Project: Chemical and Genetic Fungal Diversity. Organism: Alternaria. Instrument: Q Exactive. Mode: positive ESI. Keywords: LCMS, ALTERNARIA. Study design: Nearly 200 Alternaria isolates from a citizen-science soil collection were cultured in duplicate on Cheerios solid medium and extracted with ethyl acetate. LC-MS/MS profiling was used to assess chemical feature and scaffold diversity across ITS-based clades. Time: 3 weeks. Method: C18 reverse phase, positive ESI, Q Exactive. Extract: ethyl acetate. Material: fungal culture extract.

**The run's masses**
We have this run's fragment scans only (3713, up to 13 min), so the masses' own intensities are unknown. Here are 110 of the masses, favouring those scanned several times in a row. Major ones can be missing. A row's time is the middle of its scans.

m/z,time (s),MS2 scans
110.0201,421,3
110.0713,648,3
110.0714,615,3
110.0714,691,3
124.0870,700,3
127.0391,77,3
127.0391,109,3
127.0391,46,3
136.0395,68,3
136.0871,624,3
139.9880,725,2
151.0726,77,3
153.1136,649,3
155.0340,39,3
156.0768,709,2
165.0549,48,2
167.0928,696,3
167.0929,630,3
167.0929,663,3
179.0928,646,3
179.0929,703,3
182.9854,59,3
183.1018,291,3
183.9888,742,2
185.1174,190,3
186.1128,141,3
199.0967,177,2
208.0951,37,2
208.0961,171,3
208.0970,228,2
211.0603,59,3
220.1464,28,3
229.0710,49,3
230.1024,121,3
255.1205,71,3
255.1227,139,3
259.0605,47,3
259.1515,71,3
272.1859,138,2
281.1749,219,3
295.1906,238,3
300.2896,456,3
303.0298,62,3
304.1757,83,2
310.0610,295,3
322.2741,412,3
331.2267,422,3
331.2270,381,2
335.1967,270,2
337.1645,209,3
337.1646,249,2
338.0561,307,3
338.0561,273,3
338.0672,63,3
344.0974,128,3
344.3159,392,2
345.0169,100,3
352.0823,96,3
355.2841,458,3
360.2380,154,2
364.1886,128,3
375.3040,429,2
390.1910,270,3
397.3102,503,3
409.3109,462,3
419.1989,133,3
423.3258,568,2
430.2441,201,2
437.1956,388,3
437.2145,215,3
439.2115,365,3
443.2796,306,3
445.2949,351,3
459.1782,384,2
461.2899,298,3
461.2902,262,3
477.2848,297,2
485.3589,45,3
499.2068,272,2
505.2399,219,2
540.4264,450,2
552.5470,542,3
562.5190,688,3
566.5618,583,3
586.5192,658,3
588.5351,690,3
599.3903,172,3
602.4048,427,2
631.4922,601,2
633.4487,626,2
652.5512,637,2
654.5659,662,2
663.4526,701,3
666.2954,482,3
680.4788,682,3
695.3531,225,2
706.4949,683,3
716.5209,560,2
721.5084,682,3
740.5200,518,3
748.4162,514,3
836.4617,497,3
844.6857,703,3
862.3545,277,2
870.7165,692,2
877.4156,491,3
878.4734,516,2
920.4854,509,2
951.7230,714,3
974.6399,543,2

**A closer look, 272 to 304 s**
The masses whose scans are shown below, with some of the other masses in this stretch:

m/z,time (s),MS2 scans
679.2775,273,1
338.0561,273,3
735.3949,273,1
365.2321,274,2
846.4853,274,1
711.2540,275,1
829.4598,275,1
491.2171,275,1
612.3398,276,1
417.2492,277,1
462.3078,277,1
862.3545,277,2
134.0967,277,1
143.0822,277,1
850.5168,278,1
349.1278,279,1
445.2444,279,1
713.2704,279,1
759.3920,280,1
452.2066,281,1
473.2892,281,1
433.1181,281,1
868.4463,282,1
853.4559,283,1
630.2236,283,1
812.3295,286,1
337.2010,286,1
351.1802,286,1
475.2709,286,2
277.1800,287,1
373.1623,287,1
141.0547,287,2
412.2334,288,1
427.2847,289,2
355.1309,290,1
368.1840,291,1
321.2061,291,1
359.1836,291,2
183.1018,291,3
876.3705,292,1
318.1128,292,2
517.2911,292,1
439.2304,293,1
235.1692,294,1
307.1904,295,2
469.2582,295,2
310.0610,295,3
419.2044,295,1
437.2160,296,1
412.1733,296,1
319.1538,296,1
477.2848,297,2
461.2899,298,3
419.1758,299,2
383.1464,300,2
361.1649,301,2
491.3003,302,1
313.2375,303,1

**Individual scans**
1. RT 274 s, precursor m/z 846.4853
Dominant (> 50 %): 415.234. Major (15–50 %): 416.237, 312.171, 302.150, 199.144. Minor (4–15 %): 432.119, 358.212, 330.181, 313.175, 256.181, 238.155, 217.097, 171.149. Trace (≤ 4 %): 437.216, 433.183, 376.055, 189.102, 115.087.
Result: [2M+NH4]+ of C22H30N4O4; probably Tentoxin, CC(C)CC1NC(=O)C(C)N(C)C(=O)CNC(=O)C(=Cc2ccccc2)N(C)C1=O or a near isomer. Another ion of the same compound would help confirm this.
Peaks: 432.119 = C23H18N3O6+; 358.212 = C20H28N3O3+; 330.181 = C18H24N3O3+; 312.171 = C18H22N3O2+; 302.150 = C16H20N3O3+; 256.181 = C16H22N3+; 238.155 = C12H20N3O2+; 217.097 = C12H13N2O2+; 199.144 = C10H19N2O2+; 171.149 = C9H19N2O+

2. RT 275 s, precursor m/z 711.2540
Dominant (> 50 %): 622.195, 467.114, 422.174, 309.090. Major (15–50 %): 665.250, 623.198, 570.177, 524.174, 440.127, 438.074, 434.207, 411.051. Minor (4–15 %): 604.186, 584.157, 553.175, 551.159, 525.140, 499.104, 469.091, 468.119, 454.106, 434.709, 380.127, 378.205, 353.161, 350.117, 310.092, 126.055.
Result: Precursor loses CH2O2 to 665.250. By mass alone: 126.055 C6H8NO2+.

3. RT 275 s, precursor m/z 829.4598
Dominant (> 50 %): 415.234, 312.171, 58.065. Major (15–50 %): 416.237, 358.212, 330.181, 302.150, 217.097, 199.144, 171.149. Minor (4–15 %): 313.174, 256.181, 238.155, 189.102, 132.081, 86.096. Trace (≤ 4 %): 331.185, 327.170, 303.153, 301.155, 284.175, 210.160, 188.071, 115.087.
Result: Elutes with scan 1, and together they fit one molecule, C22H30N4O4, as [2M+NH4]+ there and [2M+H]+ here. So this ion is probably C44H61N8O8+.
Peaks: 358.212 = C20H28N3O3+; 330.181 = C18H24N3O3+; 312.171 = C18H22N3O2+; 302.150 = C16H20N3O3+; 256.181 = C16H22N3+; 238.155 = C12H20N3O2+; 217.097 = C12H13N2O2+; 199.144 = C10H19N2O2+; 189.102 = C11H13N2O+; 171.149 = C9H19N2O+; 132.081 = C9H10N+; 86.096 = C5H12N+; 58.065 = C3H8N+

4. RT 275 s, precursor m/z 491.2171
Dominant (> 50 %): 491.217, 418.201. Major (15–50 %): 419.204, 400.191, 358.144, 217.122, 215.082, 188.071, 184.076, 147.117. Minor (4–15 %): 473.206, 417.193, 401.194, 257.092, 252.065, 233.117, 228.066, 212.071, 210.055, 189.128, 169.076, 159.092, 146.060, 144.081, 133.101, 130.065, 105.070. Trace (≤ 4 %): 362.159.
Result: Likely metal adduct ion.

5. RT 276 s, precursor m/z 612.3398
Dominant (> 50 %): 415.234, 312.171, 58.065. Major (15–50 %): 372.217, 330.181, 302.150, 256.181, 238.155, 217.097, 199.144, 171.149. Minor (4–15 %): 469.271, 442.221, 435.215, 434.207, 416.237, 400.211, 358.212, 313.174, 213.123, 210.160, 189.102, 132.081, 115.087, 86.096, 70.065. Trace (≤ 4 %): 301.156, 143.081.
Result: By mass alone: 171.149 C9H19N2O+, 132.081 C9H10N+, 115.087 C5H11N2O+, 86.096 C5H12N+, 70.065 C4H8N+, 58.065 C3H8N+. Candidate ion formulas, none certain: C32H46N5O7+, score 0.14.

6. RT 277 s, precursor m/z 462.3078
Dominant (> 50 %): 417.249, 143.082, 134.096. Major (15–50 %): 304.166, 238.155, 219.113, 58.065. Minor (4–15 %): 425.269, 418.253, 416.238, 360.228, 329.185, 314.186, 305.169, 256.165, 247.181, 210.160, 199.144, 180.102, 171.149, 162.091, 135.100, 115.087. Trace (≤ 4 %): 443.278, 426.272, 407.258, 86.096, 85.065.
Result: Precursor loses C2H7N to 417.249. By mass alone: 143.082 C6H11N2O2+, 134.096 C9H12N+, 115.087 C5H11N2O+, 58.065 C3H8N+. Candidate ion formulas, none certain: C24H40N5O4+, score 0.28.

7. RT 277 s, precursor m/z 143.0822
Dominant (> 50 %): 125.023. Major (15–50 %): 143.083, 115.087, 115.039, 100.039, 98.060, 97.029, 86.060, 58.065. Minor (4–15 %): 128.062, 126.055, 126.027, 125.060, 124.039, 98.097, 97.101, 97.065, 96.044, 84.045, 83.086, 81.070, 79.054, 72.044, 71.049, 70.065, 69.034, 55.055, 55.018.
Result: Ion C6H11N2O2+, likely [M+H]+ of C6H10N2O2; structure open.
Peaks: 143.083 = precursor; 126.055 = C6H8NO2+ (loss of NH3); 115.087 = C5H11N2O+ (loss of CO); 100.039 = C4H6NO2+ (loss of C2H5N); 98.060 = C5H8NO+ (loss of CH3NO); 97.029 = C5H5O2+ (loss of CH6N2); 96.044 = C5H6NO+ (loss of CH5NO); 86.060 = C4H8NO+ (loss of C2H3NO); 84.045 = C4H6NO+ (loss of C2H5NO); 72.044 = C3H6NO+ (loss of C3H5NO); 71.049 = C4H7O+ (loss of C2H4N2O); 70.065 = C4H8N+ (loss of C2H3NO2); 69.034 = C4H5O+ (loss of C2H6N2O); 58.065 = C3H8N+ (loss of C3H3NO2); 55.055 = C4H7+ (loss of C2H4N2O2); 55.018 = C3H3O+ (loss of C3H8N2O)

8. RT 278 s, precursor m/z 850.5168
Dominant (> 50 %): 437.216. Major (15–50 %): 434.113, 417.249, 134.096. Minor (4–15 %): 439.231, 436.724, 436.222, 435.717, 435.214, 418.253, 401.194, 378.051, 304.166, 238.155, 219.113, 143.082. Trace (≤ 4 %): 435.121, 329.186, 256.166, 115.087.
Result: Best ion formula, uncertain: C44H68N9O8+. Another ion of the same compound would help confirm this.
Peaks: 435.214 = C23H27N6O3+; 434.113 = C26H16N3O4+; 304.166 = C16H22N3O3+; 238.155 = C12H20N3O2+; 219.113 = C12H15N2O2+; 143.082 = C6H11N2O2+; 134.096 = C9H12N+

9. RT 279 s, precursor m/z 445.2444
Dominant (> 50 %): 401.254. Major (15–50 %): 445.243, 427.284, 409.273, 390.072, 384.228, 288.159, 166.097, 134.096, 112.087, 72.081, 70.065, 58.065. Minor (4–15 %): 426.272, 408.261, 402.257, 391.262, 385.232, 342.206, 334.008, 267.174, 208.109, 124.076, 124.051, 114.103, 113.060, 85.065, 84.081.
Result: Best ion formula, uncertain: C23H33N4O5+.
Peaks: 445.243 = precursor; 401.254 = C22H33N4O3+ (loss of CO2); 384.228 = C22H30N3O3+ (loss of CH3NO2); 342.206 = C21H28NO3+; 288.159 = C17H22NO3+; 267.174 = C19H23O+; 208.109 = C10H14N3O2+; 166.097 = C8H12N3O+; 134.096 = C9H12N+; 124.076 = C7H10NO+; 124.051 = C5H6N3O+; 114.103 = C5H12N3+; 113.060 = C6H9O2+; 112.087 = C5H10N3+; 85.065 = C5H9O+; 84.081 = C5H10N+; 72.081 = C4H10N+; 70.065 = C4H8N+; 58.065 = C3H8N+

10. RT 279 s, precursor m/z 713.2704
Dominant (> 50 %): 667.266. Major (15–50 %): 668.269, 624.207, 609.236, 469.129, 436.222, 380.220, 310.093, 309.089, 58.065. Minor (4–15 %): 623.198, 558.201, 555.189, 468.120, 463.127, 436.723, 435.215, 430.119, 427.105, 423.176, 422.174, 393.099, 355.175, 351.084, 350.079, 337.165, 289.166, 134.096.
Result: Precursor loses CH2O2 to 667.266. By mass alone: 134.096 C9H12N+, 58.065 C3H8N+.

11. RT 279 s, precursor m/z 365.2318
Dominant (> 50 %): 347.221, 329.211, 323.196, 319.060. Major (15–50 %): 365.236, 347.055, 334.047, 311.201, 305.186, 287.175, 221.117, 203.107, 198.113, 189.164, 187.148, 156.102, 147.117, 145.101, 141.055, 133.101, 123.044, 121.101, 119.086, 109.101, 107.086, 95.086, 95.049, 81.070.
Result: Ion C21H33O5+, likely [M+H]+ of C21H32O5; structure open.
Peaks: 365.236 = precursor; 347.221 = C21H31O4+ (loss of H2O); 329.211 = C21H29O3+ (loss of 2 H2O); 311.201 = C21H27O2+ (loss of 3 H2O); 221.117 = C13H17O3+; 203.107 = C13H15O2+; 189.164 = C14H21+; 187.148 = C14H19+; 147.117 = C11H15+; 145.101 = C11H13+; 141.055 = C7H9O3+; 133.101 = C10H13+; 123.044 = C7H7O2+; 119.086 = C9H11+; 109.101 = C8H13+; 107.086 = C8H11+; 95.086 = C7H11+; 95.049 = C6H7O+; 81.070 = C6H9+

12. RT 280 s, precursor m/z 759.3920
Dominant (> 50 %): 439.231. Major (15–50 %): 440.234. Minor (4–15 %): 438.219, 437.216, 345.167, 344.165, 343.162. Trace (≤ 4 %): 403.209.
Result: Best ion formula, uncertain: C39H60NaO13+. Another ion of the same compound would help confirm this.
Peaks: 439.231 = C21H36NaO8+; 437.216 = C21H34NaO8+; 345.167 = C18H26NaO5+

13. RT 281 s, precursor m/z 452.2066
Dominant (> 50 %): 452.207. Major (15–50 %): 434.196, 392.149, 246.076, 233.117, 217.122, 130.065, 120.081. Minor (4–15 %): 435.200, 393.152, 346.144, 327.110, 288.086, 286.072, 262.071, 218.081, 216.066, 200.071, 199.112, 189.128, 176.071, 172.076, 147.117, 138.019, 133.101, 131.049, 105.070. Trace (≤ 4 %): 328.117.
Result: The ion is C26H30NO6+.
Peaks: 452.207 = precursor; 434.196 = C26H28NO5+ (loss of H2O); 392.149 = C23H22NO5+ (loss of C3H8O); 346.144 = C22H20NO3+; 328.117 = C18H18NO5+; 327.110 = C18H17NO5+•; 288.086 = C15H14NO5+; 286.072 = C15H12NO5+; 262.071 = C13H12NO5+; 246.076 = C13H12NO4+; 233.117 = C14H17O3+; 218.081 = C12H12NO3+; 217.122 = C14H17O2+; 216.066 = C12H10NO3+; 200.071 = C12H10NO2+; 199.112 = C14H15O+; 189.128 = C13H17O+; 176.071 = C10H10NO2+; 172.076 = C11H10NO+; 147.117 = C11H15+; 138.019 = C6H4NO3+; 133.101 = C10H13+; 131.049 = C9H7O+; 130.065 = C9H8N+; 120.081 = C8H10N+; 105.070 = C8H9+

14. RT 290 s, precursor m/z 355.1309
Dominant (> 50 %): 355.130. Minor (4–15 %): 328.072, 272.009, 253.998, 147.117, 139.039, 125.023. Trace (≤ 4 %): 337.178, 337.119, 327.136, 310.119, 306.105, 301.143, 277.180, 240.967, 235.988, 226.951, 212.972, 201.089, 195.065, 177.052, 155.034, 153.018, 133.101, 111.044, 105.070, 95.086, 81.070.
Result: Precursor loses CO to 327.136. By mass alone: 155.034 C7H7O4+, 147.117 C11H15+, 139.039 C7H7O3+, 133.101 C10H13+, 125.023 C6H5O3+, 111.044 C6H7O2+, 105.070 C8H9+, 95.086 C7H11+, 81.070 C6H9+.

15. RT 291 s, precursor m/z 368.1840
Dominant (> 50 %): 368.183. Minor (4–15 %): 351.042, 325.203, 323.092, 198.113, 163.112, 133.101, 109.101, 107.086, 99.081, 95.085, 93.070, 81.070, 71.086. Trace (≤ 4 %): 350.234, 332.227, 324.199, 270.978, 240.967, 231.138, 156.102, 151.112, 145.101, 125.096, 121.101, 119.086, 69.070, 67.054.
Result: Best ion formula, uncertain: C20H27NNaO4+. A better scan would help confirm this.
Peaks: 368.183 = precursor; 231.138 = C15H19O2+; 198.113 = C10H16NO3+; 163.112 = C11H15O+; 156.102 = C8H14NO2+; 151.112 = C10H15O+; 145.101 = C11H13+; 133.101 = C10H13+; 125.096 = C8H13O+; 119.086 = C9H11+; 109.101 = C8H13+; 107.086 = C8H11+; 99.081 = C6H11O+; 95.085 = C7H11+; 93.070 = C7H9+; 81.070 = C6H9+; 71.086 = C5H11+; 69.070 = C5H9+; 67.054 = C5H7+

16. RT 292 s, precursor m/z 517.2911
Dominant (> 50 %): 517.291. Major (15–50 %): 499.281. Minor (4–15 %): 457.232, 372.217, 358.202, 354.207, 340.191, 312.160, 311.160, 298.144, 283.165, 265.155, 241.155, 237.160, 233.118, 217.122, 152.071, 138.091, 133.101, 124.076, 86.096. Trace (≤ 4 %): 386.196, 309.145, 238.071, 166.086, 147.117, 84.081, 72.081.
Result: Ion C28H41N2O7+, likely [M+H]+ of C28H40N2O7; structure open.
Peaks: 517.291 = precursor; 499.281 = C28H39N2O6+ (loss of H2O); 457.232 = C25H33N2O6+ (loss of C3H8O); 386.196 = C22H28NO5+; 372.217 = C22H30NO4+; 358.202 = C21H28NO4+; 354.207 = C22H28NO3+; 340.191 = C21H26NO3+; 312.160 = C19H22NO3+; 311.160 = C15H23N2O5+; 309.145 = C15H21N2O5+; 298.144 = C18H20NO3+; 283.165 = C14H23N2O4+; 265.155 = C14H21N2O3+; 241.155 = C12H21N2O3+; 238.071 = C11H12NO5+; 237.160 = C13H21N2O2+; 233.118 = C14H17O3+; 217.122 = C14H17O2+; 166.086 = C9H12NO2+; 152.071 = C8H10NO2+; 147.117 = C11H15+; 138.091 = C8H12NO+; 133.101 = C10H13+; 124.076 = C7H10NO+; 86.096 = C5H12N+; 84.081 = C5H10N+; 72.081 = C4H10N+

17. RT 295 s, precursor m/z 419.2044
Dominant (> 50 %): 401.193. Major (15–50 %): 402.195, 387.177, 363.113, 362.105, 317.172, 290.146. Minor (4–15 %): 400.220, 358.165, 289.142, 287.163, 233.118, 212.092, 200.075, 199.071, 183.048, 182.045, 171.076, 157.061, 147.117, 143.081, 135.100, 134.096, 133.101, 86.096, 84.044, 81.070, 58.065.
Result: The ion is C21H32NaO7+. A better scan would help confirm this.

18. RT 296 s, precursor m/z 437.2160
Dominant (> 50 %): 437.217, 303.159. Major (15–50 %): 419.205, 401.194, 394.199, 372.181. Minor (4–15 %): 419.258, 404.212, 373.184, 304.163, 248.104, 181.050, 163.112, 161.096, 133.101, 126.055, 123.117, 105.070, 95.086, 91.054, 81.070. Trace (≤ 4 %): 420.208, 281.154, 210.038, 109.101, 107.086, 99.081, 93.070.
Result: Ion C21H34NaO8+, likely [M+Na]+ of C21H34O8; structure open. A better scan would help confirm this.
Peaks: 437.217 = precursor; 419.205 = C21H32NaO7+ (loss of H2O); 303.159 = C18H23O4+; 181.050 = C9H9O4+; 163.112 = C11H15O+; 161.096 = C11H13O+; 133.101 = C10H13+; 123.117 = C9H15+; 105.070 = C8H9+; 95.086 = C7H11+; 91.054 = C7H7+; 81.070 = C6H9+

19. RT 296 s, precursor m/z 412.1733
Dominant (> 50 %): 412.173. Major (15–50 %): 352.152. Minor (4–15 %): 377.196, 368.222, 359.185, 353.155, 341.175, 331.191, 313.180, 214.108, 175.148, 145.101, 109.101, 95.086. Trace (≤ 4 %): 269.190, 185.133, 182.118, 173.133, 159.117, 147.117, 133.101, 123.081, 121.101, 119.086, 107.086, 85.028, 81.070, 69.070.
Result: Ion C21H27NNaO6+, likely [M+Na]+ of C21H27NO6; structure open. Another ion of the same compound would help confirm this.
Peaks: 412.173 = precursor; 359.185 = C21H27O5+ (loss of NNaO); 352.152 = C19H23NNaO4+ (loss of C2H4O2); 341.175 = C21H25O4+ (loss of H2NNaO2); 331.191 = C20H27O4+ (loss of CNNaO2); 313.180 = C20H25O3+ (loss of CH2NNaO3); 269.190 = C19H25O+; 214.108 = C10H16NO4+; 185.133 = C14H17+; 182.118 = C10H16NO2+; 175.148 = C13H19+; 173.133 = C13H17+; 159.117 = C12H15+; 147.117 = C11H15+; 145.101 = C11H13+; 133.101 = C10H13+; 123.081 = C8H11O+; 119.086 = C9H11+; 109.101 = C8H13+; 107.086 = C8H11+; 95.086 = C7H11+; 85.028 = C4H5O2+; 81.070 = C6H9+; 69.070 = C5H9+

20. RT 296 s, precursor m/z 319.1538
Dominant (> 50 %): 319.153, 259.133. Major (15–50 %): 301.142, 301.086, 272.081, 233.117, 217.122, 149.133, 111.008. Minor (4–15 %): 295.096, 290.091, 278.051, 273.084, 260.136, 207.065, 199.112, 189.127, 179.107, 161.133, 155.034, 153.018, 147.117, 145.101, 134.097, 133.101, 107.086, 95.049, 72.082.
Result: Ion C18H23O5+, likely [M+H]+ of C18H22O5; structure open.
Peaks: 319.153 = precursor; 259.133 = C16H19O3+ (loss of C2H4O2); 233.117 = C14H17O3+ (loss of C4H6O2); 217.122 = C14H17O2+; 207.065 = C11H11O4+; 199.112 = C14H15O+; 189.127 = C13H17O+; 179.107 = C11H15O2+; 161.133 = C12H17+; 155.034 = C7H7O4+; 153.018 = C7H5O4+; 149.133 = C11H17+; 147.117 = C11H15+; 145.101 = C11H13+; 133.101 = C10H13+; 111.008 = C5H3O3+; 107.086 = C8H11+; 95.049 = C6H7O+

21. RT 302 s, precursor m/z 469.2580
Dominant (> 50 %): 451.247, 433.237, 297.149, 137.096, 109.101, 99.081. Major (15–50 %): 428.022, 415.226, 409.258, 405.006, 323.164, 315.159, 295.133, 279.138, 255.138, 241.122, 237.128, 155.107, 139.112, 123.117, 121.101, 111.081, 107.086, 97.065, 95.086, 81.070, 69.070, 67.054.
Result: Best ion formula, uncertain: C28H37O6+. A better scan would help confirm this.
Peaks: 451.247 = C28H35O5+ (loss of H2O); 433.237 = C28H33O4+ (loss of 2 H2O); 415.226 = C28H31O3+ (loss of 3 H2O); 323.164 = C21H23O3+; 315.159 = C19H23O4+; 297.149 = C19H21O3+; 295.133 = C19H19O3+; 279.138 = C19H19O2+; 255.138 = C17H19O2+; 241.122 = C16H17O2+; 237.128 = C17H17O+; 155.107 = C9H15O2+; 139.112 = C9H15O+; 137.096 = C9H13O+; 123.117 = C9H15+; 111.081 = C7H11O+; 109.101 = C8H13+; 107.086 = C8H11+; 99.081 = C6H11O+; 97.065 = C6H9O+; 95.086 = C7H11+; 81.070 = C6H9+; 69.070 = C5H9+; 67.054 = C5H7+

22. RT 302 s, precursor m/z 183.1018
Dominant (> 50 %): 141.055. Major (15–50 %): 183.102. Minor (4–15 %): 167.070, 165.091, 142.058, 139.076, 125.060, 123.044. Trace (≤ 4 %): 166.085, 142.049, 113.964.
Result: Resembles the [M+H]+ spectrum of 2-Methyl-5-(prop-1-en-2-yl)cyclohex-3-enone (C=C(C)C1C=CC(C)C(=O)C1, m/z 151.1117); the precursor differs by +O2. 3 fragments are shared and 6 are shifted. So [M+H]+ of C10H14O3. Reads as two more oxygens. Treat the relationship as a lead only.
Peaks: 183.102 = precursor; 165.091 = C10H13O2+ (loss of H2O); 141.055 = C7H9O3+ (loss of C3H6); 139.076 = C8H11O2+ (loss of C2H4O); 125.060 = C7H9O2+ (loss of C3H6O); 123.044 = C7H7O2+ (loss of C3H8O)

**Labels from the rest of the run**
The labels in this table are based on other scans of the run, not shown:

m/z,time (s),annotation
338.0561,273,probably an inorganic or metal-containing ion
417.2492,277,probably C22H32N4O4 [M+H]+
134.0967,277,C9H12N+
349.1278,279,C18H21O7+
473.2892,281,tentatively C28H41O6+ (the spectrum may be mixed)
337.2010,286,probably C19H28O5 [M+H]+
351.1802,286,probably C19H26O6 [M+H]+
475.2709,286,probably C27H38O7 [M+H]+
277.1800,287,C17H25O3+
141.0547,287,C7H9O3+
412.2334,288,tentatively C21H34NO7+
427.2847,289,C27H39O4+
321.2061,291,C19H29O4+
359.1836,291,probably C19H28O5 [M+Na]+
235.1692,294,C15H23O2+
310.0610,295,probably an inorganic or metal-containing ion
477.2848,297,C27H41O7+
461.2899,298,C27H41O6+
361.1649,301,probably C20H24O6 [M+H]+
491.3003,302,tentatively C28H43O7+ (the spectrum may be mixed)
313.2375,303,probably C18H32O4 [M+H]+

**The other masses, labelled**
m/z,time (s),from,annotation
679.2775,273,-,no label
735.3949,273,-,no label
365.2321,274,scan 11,probably C21H32O5 [M+H]+
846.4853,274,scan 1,"likely Tentoxin or an isomer, C22H30N4O4 [2M+NH4]+"
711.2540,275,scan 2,no label
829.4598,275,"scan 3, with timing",probably [2M+H]+ of the molecule that gives 846.4853 (likely Tentoxin or an isomer)
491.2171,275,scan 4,probably a metal adduct ion
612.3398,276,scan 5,no label
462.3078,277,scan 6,no label
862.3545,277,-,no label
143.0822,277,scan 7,probably C6H10N2O2 [M+H]+
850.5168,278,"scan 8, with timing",probably [2M+NH4]+ of the molecule that gives 417.2492 (C22H32N4O4)
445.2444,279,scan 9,tentatively C23H33N4O5+
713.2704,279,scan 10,no label
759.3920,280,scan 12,tentatively C39H60NaO13+
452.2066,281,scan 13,C26H30NO6+
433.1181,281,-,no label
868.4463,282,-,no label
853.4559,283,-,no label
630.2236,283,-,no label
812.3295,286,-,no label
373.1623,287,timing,probably [M+Na]+ of the molecule that gives 351.1802 (C19H26O6)
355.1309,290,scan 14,no label
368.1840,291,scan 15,tentatively C20H27NNaO4+
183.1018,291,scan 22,probably C10H14O3 [M+H]+
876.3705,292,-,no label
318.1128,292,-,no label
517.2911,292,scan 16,probably C28H40N2O7 [M+H]+
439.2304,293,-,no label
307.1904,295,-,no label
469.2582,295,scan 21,tentatively C28H37O6+
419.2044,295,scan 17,probably C21H32NaO7+
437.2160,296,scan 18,probably C21H34O8 [M+Na]+
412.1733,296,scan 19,probably C21H27NO6 [M+Na]+
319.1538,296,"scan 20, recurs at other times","probably C18H22O5 [M+H]+ (perhaps background, or a peak's tail)"
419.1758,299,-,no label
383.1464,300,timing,probably [M+Na]+ of the molecule that gives 361.1649 (C20H24O6)

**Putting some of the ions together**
- At 274 s, 2 masses probably come from one molecule, likely Tentoxin or an isomer (C22H30N4O4): 846.4853 [2M+NH4]+ and 829.4598 [2M+H]+.
- At 277 s, 2 masses probably come from one molecule, C22H32N4O4: 417.2492 [M+H]+ and 850.5168 [2M+NH4]+.
- At 286 s, 2 masses probably come from one molecule, C19H26O6: 351.1802 [M+H]+ and 373.1623 [M+Na]+.
- At 301 s, 2 masses probably come from one molecule, C20H24O6: 361.1649 [M+H]+ and 383.1464 [M+Na]+.